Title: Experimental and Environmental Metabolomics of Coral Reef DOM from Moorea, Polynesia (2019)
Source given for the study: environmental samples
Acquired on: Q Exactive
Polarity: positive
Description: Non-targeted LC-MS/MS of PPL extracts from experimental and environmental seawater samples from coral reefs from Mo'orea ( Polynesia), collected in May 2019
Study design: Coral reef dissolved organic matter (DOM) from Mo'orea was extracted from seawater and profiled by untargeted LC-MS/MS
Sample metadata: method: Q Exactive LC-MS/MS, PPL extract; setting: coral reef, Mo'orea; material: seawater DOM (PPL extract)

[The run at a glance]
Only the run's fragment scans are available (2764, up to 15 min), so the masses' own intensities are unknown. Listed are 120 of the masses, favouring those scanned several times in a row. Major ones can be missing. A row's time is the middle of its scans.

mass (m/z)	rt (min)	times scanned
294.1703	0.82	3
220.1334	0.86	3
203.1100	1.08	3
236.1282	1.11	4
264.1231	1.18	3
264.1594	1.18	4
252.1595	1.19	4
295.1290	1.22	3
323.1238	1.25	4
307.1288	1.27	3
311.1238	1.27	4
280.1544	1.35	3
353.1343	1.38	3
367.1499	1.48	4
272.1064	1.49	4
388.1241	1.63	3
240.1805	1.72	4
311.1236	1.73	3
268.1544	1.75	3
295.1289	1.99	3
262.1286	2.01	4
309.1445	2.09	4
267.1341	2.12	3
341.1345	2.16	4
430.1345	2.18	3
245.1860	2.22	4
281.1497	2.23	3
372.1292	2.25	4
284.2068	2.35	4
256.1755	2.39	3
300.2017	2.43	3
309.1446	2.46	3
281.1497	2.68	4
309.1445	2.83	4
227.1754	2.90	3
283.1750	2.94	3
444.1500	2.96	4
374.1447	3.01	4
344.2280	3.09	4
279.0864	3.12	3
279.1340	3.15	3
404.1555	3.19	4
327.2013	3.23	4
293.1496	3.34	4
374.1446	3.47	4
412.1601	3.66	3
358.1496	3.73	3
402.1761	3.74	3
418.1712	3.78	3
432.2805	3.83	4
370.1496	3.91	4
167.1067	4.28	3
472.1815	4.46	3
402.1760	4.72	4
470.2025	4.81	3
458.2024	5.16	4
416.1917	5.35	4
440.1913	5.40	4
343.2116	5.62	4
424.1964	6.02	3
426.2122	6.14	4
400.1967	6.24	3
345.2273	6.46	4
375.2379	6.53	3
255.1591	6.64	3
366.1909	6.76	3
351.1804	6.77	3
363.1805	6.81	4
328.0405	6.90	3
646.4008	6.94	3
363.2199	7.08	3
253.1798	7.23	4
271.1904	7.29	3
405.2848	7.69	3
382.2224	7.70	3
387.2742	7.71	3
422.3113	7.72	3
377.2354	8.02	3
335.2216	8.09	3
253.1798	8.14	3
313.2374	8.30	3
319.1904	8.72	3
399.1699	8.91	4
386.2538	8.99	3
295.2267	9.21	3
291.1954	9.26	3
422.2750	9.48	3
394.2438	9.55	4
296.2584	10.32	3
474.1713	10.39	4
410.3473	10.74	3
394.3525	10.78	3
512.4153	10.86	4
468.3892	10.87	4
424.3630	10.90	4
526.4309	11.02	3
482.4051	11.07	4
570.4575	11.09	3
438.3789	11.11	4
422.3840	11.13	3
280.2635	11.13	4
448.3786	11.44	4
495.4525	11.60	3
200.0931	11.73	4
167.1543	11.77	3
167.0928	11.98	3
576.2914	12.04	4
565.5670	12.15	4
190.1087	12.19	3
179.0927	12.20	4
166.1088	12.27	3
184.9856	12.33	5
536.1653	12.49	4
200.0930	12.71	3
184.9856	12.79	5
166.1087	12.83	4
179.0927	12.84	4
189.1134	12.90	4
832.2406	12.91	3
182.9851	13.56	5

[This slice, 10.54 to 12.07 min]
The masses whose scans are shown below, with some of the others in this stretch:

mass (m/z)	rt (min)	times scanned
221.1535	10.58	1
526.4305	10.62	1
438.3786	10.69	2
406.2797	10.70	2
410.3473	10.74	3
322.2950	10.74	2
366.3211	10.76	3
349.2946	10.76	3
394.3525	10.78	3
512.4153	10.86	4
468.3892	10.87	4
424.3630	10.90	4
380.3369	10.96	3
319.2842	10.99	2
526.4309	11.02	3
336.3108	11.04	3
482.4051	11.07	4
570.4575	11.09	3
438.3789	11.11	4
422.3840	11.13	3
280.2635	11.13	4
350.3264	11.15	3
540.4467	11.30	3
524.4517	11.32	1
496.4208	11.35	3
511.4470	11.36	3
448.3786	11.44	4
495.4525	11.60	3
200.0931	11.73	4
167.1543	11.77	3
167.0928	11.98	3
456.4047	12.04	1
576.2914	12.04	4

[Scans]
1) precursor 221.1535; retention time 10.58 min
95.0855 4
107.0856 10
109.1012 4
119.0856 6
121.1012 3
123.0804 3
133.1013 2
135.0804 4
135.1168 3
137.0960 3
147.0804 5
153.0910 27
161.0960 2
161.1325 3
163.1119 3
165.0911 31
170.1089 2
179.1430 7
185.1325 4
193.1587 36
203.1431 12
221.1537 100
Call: The ion is C14H21O2+. (p = 1.00).
Annotated peaks: 221.1537: precursor | 203.1431: C14H19O+ loss of H2O | 193.1587: C13H21O+ loss of CO | 185.1325: C14H17+ loss of 2 H2O | 179.1430: C12H19O+ loss of C2H2O | 165.0911: C10H13O2+ loss of C4H8 | 163.1119: C11H15O+ loss of C3H6O | 161.1325: C12H17+ loss of C2H4O2 | 161.0960: C11H13O+ loss of C3H8O | 153.0910: C9H13O2+ loss of C5H8 | 147.0804: C10H11O+ loss of C4H10O | 137.0960: C9H13O+ loss of C5H8O | 135.1168: C10H15+ loss of C4H6O2 | 135.0804: C9H11O+ loss of C5H10O | 133.1013: C10H13+ loss of C4H8O2 | 123.0804: C8H11O+ loss of C6H10O | 121.1012: C9H13+ loss of C5H8O2 | 119.0856: C9H11+ loss of C5H10O2 | 109.1012: C8H13+ loss of C6H8O2 | 107.0856: C8H11+ loss of C6H10O2 | 95.0855: C7H11+ loss of C7H10O2

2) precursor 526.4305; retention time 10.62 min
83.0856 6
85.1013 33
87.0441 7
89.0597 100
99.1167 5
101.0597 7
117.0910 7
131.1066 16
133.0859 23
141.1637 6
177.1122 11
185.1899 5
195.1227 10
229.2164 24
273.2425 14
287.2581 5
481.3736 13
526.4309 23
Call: Ion C27H60NO8+, likely [M+NH4]+ of C27H56O8; structure open. (p = 0.98). Likely class: Organooxygen compounds.
Annotated peaks: 526.4309: precursor | 481.3736: C25H53O8+ loss of C2H7N | 287.2581: C17H35O3+ | 273.2425: C16H33O3+ | 229.2164: C14H29O2+ | 195.1227: C8H19O5+ | 185.1899: C12H25O+ | 141.1637: C10H21+ | 131.1066: C7H15O2+ | 117.0910: C6H13O2+ | 101.0597: C5H9O2+ | 99.1167: C7H15+ | 87.0441: C4H7O2+ | 85.1013: C6H13+ | 83.0856: C6H11+
Chance of each structure for C27H56O8 [M+NH4]+: 12% CCCCCCCCCCOCCOCCOCCOCCOCCOCCOCCOC(C)C | 88% none of these

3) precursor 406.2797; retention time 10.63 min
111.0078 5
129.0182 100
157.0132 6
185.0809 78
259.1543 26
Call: Ion C20H40NO7+, likely [M+NH4]+ of C20H36O7; structure open. (p = 0.99). Likely class: Carboxylic acids and derivatives.
Annotated peaks: 259.1543: C13H23O5+ loss of C7H17NO2 | 185.0809: C9H13O4+ | 157.0132: C6H5O5+ | 129.0182: C5H5O4+ | 111.0078: C5H3O3+
Chance of each structure for C20H36O7 [M+NH4]+: 28% CCCCCCOC(=O)C(O)(CC(=O)OCCCC)CC(=O)OCCCC | 15% CCCCCCOC(=O)CC(O)(CC(=O)OCCCC)C(=O)OCCCC (in silico) | 4% tributyl 2-ethoxypropane-1,2,3-tricarboxylate, CCCCOC(=O)CC(CC(=O)OCCCC)(OCC)C(=O)OCCCC | 53% none of these

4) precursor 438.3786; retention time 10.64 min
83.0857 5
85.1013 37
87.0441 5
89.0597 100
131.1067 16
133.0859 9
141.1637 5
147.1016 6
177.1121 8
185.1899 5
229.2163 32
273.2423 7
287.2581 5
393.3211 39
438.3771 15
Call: Ion C23H52NO6+, likely [M+NH4]+ of C23H48O6; structure open. (p = 0.99). Likely class: Organooxygen compounds.
Annotated peaks: 438.3771: precursor | 393.3211: C21H45O6+ loss of C2H7N | 229.2163: C14H29O2+ | 185.1899: C12H25O+ | 147.1016: C7H15O3+ | 141.1637: C10H21+ | 131.1067: C7H15O2+ | 87.0441: C4H7O2+ | 85.1013: C6H13+ | 83.0857: C6H11+

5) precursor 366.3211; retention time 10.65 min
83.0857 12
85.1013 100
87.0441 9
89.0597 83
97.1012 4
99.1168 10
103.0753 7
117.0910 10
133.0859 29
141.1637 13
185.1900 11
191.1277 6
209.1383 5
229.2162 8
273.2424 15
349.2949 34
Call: Ion C19H44NO5+, likely [M+NH4]+ of C19H40O5; structure open. (p = 0.99). Likely class: Organooxygen compounds.
Annotated peaks: 349.2949: C19H41O5+ loss of NH3 | 273.2424: C16H33O3+ | 209.1383: C9H21O5+ loss of C10H23N | 191.1277: C9H19O4+ | 185.1900: C12H25O+ | 141.1637: C10H21+ | 117.0910: C6H13O2+ | 103.0753: C5H11O2+ | 99.1168: C7H15+ | 97.1012: C7H13+ | 87.0441: C4H7O2+ | 85.1013: C6H13+ | 83.0857: C6H11+

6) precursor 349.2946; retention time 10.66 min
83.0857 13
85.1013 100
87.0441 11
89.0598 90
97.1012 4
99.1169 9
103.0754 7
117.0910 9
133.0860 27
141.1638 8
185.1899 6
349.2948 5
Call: Appears at about the same time as scan 5, and together they fit one molecule, C19H40O5, as [M+NH4]+ there and [M+H]+ here. The ion is then C19H41O5+.
Annotated peaks: 349.2948: precursor | 185.1899: C12H25O+ loss of C7H16O4 | 141.1638: C10H21+ | 117.0910: C6H13O2+ | 103.0754: C5H11O2+ | 99.1169: C7H15+ | 97.1012: C7H13+ | 87.0441: C4H7O2+ | 85.1013: C6H13+ | 83.0857: C6H11+

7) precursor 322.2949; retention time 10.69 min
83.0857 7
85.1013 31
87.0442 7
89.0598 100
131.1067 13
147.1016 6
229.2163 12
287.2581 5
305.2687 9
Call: Ion C17H40NO4+, likely [M+NH4]+ of C17H36O4; structure open. (p = 0.99). Likely class: Organooxygen compounds.
Annotated peaks: 305.2687: C17H37O4+ loss of NH3 | 287.2581: C17H35O3+ loss of H2O + NH3 | 229.2163: C14H29O2+ | 147.1016: C7H15O3+ | 131.1067: C7H15O2+ | 87.0442: C4H7O2+ | 85.1013: C6H13+ | 83.0857: C6H11+
Chance of each structure for C17H36O4 [M+NH4]+: 16% CCCCCCCCCCOCCOCCOCC(C)O (in silico) | 84% none of these

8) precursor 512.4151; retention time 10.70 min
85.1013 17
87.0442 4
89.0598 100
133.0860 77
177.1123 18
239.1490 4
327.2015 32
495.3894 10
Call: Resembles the [M+NH4]+ spectrum of Polidocanol (CCCCCCCCCCCCOCCOCCOCCOCCOCCOCCOCCOCCOCCO, m/z 600.4681); the precursor differs by -C4H8O2. So [M+NH4]+ of C26H54O8. The scaffold is a hypothesis.
Annotated peaks: 495.3894: C26H55O8+ loss of NH3 | 327.2015: C14H31O8+ loss of C12H27N | 239.1490: C10H23O6+ | 177.1123: C8H17O4+ | 133.0860: C6H13O3+ | 89.0598: C4H9O2+ | 87.0442: C4H7O2+ | 85.1013: C6H13+

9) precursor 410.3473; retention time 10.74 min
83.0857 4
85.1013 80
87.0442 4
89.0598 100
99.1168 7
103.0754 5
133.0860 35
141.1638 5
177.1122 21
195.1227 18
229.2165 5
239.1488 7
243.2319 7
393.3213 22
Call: Ion C21H48NO6+, likely [M+NH4]+ of C21H44O6; structure open. (p = 0.99). Likely class: Organooxygen compounds.
Annotated peaks: 393.3213: C21H45O6+ loss of NH3 | 239.1488: C10H23O6+ loss of C11H25N | 195.1227: C8H19O5+ | 141.1638: C10H21+ | 103.0754: C5H11O2+ | 99.1168: C7H15+ | 87.0442: C4H7O2+ | 85.1013: C6H13+ | 83.0857: C6H11+
Chance of each structure for C21H44O6 [M+NH4]+: 11% 2-[2-[2-[2-(2-undecoxyethoxy)ethoxy]ethoxy]ethoxy]ethanol, CCCCCCCCCCCOCCOCCOCCOCCOCCO | 6% CCCCCCCCCCOCC(C)OCCOCCOCCOCCO (in silico) | 5% CCCCCCCCCCOCCCOCCOCCOCCOCCO (in silico) | 78% none of these

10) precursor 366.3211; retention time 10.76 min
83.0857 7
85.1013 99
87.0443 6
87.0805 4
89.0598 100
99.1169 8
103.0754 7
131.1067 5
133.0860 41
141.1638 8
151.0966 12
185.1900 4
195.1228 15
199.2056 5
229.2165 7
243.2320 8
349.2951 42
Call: Ion C19H44NO5+, likely [M+NH4]+ of C19H40O5; structure open. (p = 0.99). Likely class: Organooxygen compounds.
Annotated peaks: 349.2951: C19H41O5+ loss of NH3 | 199.2056: C13H27O+ | 195.1228: C8H19O5+ loss of C11H25N | 185.1900: C12H25O+ | 151.0966: C6H15O4+ | 141.1638: C10H21+ | 131.1067: C7H15O2+ | 103.0754: C5H11O2+ | 99.1169: C7H15+ | 87.0805: C5H11O+ | 87.0443: C4H7O2+ | 85.1013: C6H13+ | 83.0857: C6H11+

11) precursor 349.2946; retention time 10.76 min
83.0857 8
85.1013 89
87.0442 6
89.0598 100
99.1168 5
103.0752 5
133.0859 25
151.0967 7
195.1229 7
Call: Appears at about the same time as scan 5, and together they fit one molecule, C19H40O5, as [M+NH4]+ there and [M+H]+ here. So this ion is probably C19H41O5+.
Annotated peaks: 195.1229: C8H19O5+ loss of C11H22 | 151.0967: C6H15O4+ loss of C13H26O | 103.0752: C5H11O2+ | 99.1168: C7H15+ | 87.0442: C4H7O2+ | 85.1013: C6H13+ | 83.0857: C6H11+

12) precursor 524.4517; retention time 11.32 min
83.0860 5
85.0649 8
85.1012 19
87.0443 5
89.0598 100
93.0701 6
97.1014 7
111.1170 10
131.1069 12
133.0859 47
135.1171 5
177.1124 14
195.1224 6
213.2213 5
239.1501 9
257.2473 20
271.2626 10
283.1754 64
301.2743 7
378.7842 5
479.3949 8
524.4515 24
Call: Ion C28H62NO7+, likely [M+NH4]+ of C28H58O7; structure open. (p = 0.92). Likely class: Organooxygen compounds.
Annotated peaks: 524.4515: precursor | 479.3949: C26H55O7+ loss of C2H7N | 283.1754: C12H27O7+ | 271.2626: C17H35O2+ | 257.2473: C16H33O2+ | 213.2213: C14H29O+ | 195.1224: C8H19O5+ | 135.1171: C10H15+ | 131.1069: C7H15O2+ | 111.1170: C8H15+ | 97.1014: C7H13+ | 93.0701: C7H9+ | 87.0443: C4H7O2+ | 85.1012: C6H13+ | 85.0649: C5H9O+ | 83.0860: C6H11+
Chance of each structure for C28H58O7 [M+NH4]+: 48% CCCCCCCCCCCCCCCCOCCOCCOCCOCCOCCOCCO | 12% CCCCCCCCCCCCOCCOCCOCCOCCOCCOCCOCCCC | 7% CCCCCCCCCCCCCOCCOCCOCCOCCOCCOCCOC(C)C | 33% none of these

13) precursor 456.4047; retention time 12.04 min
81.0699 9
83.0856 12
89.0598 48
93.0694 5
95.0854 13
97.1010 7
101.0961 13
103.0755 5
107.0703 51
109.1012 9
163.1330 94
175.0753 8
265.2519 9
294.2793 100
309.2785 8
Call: Ion formula probably C27H54NO4+. (p = 0.81).
Annotated peaks: 309.2785: C20H37O2+ loss of C7H17NO2 | 294.2793: C19H36NO+ loss of C8H18O3 | 265.2519: C18H33O+ loss of C9H21NO3 | 163.1330: C8H19O3+ | 109.1012: C8H13+ | 107.0703: C4H11O3+ | 103.0755: C5H11O2+ | 101.0961: C6H13O+ | 97.1010: C7H13+ | 95.0854: C7H11+ | 93.0694: C7H9+ | 83.0856: C6H11+ | 81.0699: C6H9+

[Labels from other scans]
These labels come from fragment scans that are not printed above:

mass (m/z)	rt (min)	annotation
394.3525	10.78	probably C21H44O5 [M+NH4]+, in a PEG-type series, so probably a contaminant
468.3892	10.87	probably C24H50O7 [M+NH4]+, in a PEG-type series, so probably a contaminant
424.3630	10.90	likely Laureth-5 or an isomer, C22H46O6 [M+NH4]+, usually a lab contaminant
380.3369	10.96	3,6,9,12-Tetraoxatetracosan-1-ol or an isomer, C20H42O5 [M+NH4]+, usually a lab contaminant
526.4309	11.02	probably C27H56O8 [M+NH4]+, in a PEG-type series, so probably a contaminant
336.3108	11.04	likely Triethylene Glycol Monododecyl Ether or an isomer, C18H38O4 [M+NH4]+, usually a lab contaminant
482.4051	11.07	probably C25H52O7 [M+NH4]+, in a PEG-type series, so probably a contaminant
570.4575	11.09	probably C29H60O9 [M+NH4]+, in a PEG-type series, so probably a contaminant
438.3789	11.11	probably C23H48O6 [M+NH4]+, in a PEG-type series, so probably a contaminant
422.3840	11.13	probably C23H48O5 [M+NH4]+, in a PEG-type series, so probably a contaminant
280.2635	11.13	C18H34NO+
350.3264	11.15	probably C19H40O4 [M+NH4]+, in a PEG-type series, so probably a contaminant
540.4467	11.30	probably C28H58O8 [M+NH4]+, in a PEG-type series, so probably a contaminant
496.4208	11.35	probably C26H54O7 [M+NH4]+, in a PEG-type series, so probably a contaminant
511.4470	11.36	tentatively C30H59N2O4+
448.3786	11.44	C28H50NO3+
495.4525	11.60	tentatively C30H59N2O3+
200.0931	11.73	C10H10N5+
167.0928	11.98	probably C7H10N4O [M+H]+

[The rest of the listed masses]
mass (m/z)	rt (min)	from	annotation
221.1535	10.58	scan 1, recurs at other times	C14H21O2+ (perhaps background, or a peak's tail)
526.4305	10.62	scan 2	probably C27H56O8 [M+NH4]+, in a PEG-type series, so probably a contaminant
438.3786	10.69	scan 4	probably C23H48O6 [M+NH4]+, in a PEG-type series, so probably a contaminant
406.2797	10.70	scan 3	probably C20H36O7 [M+NH4]+
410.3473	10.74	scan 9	probably C21H44O6 [M+NH4]+, in a PEG-type series, so probably a contaminant
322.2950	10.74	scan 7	probably C17H36O4 [M+NH4]+, in a PEG-type series, so probably a contaminant
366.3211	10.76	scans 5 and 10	probably C19H40O5 [M+NH4]+, in a PEG-type series, so probably a contaminant
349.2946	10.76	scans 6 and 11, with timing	probably [M+H]+ of the molecule that gives 366.3211 (C19H40O5), in a PEG-type series, so probably a contaminant
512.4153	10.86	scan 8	probably C26H54O8 [M+NH4]+, in a PEG-type series, so probably a contaminant
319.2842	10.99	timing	probably [M+H]+ of the molecule that gives 336.3108 (likely Triethylene Glycol Monododecyl Ether or an isomer), usually a lab contaminant
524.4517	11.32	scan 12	probably C28H58O7 [M+NH4]+
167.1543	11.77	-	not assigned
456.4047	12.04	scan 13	tentatively C27H54NO4+
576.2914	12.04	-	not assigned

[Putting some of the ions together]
- At 10.76 min, 2 masses probably come from one molecule, C19H40O5, in a PEG-type series, so probably a contaminant: 366.3211 [M+NH4]+ and 349.2946 [M+H]+.
- At 11.04 min, 2 masses probably come from one molecule, likely Triethylene Glycol Monododecyl Ether or an isomer (C18H38O4), usually a lab contaminant: 336.3108 [M+NH4]+ and 319.2842 [M+H]+.